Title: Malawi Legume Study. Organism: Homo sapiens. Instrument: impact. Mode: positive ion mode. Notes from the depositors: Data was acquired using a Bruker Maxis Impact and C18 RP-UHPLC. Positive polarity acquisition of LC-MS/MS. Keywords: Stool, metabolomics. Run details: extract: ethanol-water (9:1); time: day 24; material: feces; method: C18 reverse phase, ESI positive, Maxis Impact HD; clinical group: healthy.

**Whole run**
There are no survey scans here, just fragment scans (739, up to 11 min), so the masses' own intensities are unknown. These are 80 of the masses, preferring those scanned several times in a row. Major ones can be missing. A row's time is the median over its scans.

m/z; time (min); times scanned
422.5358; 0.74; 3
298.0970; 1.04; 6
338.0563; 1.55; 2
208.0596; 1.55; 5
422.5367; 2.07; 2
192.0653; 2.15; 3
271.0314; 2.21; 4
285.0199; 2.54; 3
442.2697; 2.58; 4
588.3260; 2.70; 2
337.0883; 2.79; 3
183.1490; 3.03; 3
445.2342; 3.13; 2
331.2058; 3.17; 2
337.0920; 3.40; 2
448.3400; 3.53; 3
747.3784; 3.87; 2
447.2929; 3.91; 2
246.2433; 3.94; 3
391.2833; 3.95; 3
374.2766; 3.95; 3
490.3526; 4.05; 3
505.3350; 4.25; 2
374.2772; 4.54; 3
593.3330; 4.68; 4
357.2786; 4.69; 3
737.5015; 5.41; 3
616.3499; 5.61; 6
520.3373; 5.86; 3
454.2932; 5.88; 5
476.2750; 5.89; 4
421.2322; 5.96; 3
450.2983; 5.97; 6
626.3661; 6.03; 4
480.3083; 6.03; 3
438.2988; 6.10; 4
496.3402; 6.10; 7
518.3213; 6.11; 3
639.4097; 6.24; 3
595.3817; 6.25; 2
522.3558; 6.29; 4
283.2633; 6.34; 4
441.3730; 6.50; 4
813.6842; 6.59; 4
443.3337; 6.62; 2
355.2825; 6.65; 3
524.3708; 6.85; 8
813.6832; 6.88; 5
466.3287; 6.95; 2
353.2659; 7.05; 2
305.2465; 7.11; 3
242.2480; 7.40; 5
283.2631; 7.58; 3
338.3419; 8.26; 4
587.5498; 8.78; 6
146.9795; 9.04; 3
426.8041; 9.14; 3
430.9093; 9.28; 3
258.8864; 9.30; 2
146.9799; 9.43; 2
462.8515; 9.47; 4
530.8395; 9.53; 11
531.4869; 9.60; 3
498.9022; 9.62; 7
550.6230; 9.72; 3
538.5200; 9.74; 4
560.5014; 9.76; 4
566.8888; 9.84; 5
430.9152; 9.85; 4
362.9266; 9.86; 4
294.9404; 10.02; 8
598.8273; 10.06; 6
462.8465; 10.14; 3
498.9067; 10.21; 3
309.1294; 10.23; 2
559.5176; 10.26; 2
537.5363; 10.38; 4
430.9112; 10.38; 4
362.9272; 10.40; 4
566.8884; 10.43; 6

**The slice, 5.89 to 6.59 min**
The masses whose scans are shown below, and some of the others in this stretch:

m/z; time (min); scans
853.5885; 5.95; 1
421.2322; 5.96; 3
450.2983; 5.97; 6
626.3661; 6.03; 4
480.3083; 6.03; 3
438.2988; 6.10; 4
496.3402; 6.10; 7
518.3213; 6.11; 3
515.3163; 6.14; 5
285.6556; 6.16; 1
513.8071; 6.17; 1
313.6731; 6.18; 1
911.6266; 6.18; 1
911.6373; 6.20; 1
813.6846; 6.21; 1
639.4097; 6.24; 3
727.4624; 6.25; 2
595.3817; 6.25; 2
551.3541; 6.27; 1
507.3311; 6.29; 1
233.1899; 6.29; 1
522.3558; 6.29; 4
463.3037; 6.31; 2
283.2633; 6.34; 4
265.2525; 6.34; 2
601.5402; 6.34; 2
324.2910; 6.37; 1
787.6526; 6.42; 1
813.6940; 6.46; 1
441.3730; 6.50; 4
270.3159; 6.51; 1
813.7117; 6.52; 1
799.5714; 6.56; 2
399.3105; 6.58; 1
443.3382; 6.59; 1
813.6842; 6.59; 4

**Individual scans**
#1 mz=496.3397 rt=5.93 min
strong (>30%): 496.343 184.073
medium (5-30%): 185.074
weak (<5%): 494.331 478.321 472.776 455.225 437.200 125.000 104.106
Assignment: Fragments are those of a lysophosphatidylcholine. Mass fits LPC 16:0, C24H50NO7P, as [M+H]+. Branching and the place of the chain on the backbone are not determined.
Peaks: 184.073 C5H15NO4P+; 496.343 precursor

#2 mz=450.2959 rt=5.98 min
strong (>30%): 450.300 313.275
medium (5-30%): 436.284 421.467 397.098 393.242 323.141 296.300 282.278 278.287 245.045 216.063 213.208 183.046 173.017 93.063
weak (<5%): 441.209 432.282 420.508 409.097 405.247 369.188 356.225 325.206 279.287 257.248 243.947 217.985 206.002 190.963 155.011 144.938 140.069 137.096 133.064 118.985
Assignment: Tentatively the lipid LPE O-17:2 (C22H44NO6P, [M+H]+). This scan alone may not settle the call.
Peaks: 155.011 C3H8O5P+; 216.063 C5H15NO6P+; 257.248 C16H33O2+; 282.278 C18H36NO+; 313.275 C19H37O3+; 393.242 C19H38O6P+ loss of C3H7N; 436.284 C21H43NO6P+ loss of CH2; 450.300 precursor

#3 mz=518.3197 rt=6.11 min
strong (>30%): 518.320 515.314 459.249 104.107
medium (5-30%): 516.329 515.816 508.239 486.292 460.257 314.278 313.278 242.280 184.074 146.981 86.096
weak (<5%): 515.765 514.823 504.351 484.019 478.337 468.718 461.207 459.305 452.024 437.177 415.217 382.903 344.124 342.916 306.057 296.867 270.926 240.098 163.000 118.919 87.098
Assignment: Elutes with scan 1, and the two masses fit one molecule, C24H50NO7P, as [M+H]+ there and [M+Na]+ here. Likely the lipid LPC 16:0 (C24H50NO7P, [M+Na]+).
Peaks: 86.096 C5H12N+; 104.107 C5H14NO+; 146.981 C2H5NaO4P+; 459.249 C21H41NaO7P+ loss of C3H9N; 486.292 C23H46NNaO6P+ loss of CH4O; 518.320 precursor

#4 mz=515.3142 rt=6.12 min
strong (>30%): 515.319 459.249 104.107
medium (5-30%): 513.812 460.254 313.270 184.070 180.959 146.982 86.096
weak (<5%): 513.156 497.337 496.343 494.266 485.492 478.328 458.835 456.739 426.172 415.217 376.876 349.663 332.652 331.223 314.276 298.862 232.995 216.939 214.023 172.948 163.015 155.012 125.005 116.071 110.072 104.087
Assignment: Neutral losses: C4H8 to 459.249. Low-mass fragments fit 104.107 C5H14NO+, 86.096 C5H12N+.

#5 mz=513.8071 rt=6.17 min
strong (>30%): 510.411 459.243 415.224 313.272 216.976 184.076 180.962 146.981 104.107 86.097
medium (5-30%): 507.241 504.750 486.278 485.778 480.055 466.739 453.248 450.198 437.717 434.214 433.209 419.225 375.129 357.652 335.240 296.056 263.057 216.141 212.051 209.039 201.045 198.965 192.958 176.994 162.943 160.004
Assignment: Neutral losses: C2H4 to 485.778. Low-mass fragments fit 104.107 C5H14NO+, 86.097 C5H12N+.

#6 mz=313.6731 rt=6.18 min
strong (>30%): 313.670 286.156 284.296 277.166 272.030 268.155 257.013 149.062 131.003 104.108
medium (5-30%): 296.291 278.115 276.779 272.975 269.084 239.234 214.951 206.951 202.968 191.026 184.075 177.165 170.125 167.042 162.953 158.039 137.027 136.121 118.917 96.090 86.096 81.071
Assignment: Low-mass fragments fit 104.108 C5H14NO+, 86.096 C5H12N+, 81.071 C6H9+.

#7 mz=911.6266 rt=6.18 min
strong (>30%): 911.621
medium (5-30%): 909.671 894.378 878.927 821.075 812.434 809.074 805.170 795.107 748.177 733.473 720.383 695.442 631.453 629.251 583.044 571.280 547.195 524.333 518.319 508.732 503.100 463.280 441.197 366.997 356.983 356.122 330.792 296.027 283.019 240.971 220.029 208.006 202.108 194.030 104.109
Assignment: Tentative composition C45H92NaO16+. Another ion of the same compound would help confirm this.

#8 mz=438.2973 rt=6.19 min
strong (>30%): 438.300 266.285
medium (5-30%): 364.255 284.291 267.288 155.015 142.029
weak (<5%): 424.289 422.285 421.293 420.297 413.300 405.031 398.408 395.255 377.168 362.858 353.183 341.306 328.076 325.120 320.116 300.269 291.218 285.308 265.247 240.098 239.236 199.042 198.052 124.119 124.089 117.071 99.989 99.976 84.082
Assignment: Tentatively the lipid LPE O-16:1 (C21H44NO6P, [M+H]+).

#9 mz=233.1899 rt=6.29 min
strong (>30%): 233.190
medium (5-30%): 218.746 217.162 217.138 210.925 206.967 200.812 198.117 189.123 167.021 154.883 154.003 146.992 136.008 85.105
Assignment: Tentative composition C16H25O+. This scan alone may not settle the call.

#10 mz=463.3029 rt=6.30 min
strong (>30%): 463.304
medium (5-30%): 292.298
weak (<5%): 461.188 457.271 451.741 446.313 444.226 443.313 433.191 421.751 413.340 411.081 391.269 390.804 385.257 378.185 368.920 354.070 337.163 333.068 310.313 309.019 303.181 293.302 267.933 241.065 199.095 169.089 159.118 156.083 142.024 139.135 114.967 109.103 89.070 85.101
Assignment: Neutral losses: C6H6 to 385.257. Low-mass fragments fit 159.118 C12H15+, 89.070 C3H9N2O+, 85.101 C6H13+.

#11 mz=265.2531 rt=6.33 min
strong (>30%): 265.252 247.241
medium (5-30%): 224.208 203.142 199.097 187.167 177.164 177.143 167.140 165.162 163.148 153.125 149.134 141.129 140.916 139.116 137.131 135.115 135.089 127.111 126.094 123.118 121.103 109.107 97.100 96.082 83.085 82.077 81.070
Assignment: Composition C18H33O+; not identified further.

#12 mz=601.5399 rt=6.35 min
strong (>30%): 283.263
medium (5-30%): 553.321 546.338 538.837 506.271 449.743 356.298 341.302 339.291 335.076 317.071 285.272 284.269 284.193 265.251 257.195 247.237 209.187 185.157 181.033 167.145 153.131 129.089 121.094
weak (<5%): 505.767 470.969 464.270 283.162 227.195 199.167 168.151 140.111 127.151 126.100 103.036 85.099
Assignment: Tentative composition C36H73O6+.
Peaks: 265.251 C18H33O+; 283.263 C18H35O2+

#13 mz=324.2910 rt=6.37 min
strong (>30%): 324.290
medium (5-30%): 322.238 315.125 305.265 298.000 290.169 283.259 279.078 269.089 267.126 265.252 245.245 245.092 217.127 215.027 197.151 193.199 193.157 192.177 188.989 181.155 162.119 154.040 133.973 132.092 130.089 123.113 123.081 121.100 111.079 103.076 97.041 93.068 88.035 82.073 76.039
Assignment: Composition C20H38NO2+; not identified further. This scan alone may not settle the call.

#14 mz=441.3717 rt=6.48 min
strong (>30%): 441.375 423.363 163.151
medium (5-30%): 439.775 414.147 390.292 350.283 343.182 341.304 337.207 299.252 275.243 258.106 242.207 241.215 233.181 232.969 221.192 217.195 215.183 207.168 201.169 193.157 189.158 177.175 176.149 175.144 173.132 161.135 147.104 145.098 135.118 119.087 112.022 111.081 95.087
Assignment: Tentative composition C30H49O2+. Much of the strong signal is not assigned to this ion.

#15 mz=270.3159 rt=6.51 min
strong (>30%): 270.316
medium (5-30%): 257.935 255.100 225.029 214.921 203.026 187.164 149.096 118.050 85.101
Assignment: Tentative composition C18H40N+.

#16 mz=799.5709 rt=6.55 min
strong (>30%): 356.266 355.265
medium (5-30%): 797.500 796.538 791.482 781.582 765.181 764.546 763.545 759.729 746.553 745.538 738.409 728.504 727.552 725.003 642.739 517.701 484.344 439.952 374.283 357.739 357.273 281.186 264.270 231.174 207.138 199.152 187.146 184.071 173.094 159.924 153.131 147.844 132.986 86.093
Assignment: Tentative composition C48H79O9+. This scan alone may not settle the call.

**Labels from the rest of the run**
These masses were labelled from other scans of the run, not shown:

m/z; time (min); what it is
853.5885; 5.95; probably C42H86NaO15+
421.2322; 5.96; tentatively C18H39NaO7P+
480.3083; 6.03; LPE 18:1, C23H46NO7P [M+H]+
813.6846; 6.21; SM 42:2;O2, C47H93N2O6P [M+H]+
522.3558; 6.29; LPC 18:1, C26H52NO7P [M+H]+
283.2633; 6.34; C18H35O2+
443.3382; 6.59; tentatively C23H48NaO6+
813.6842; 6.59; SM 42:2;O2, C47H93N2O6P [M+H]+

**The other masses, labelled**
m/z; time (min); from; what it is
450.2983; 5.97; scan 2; tentatively LPE O-17:2, C22H44NO6P [M+H]+
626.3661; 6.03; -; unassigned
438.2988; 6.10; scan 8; tentatively LPE O-16:1, C21H44NO6P [M+H]+
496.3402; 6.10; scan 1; LPC 16:0, C24H50NO7P [M+H]+
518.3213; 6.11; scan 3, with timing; probably [M+Na]+ of the molecule that gives 496.3402 (LPC 16:0)
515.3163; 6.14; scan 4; unassigned
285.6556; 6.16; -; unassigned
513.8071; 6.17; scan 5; unassigned
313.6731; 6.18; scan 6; unassigned
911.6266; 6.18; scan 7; tentatively C45H92NaO16+
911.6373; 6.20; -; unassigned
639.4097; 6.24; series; likely a PEG-type polymer or detergent, one of a series with steps of C2H4O
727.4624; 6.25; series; likely a PEG-type polymer or detergent, one of a series with steps of C2H4O
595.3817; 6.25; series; likely a PEG-type polymer or detergent, one of a series with steps of C2H4O
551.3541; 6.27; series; likely a PEG-type polymer or detergent, one of a series with steps of C2H4O
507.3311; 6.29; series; likely a PEG-type polymer or detergent, one of a series with steps of C2H4O
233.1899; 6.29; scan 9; tentatively C16H25O+
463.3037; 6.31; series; likely a PEG-type polymer or detergent, one of a series with steps of C2H4O
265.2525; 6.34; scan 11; probably C18H33O+
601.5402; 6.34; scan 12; tentatively C36H73O6+
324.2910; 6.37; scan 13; probably C20H38NO2+
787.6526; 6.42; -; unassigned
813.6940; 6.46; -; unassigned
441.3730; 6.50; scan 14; tentatively C30H49O2+ (the spectrum may be mixed)
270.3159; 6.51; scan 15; tentatively C18H40N+
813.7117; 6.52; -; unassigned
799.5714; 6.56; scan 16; tentatively C48H79O9+
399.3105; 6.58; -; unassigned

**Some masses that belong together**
- At 6.10 min, 2 masses probably come from one molecule, LPC 16:0 (C24H50NO7P): 496.3402 [M+H]+ and 518.3213 [M+Na]+.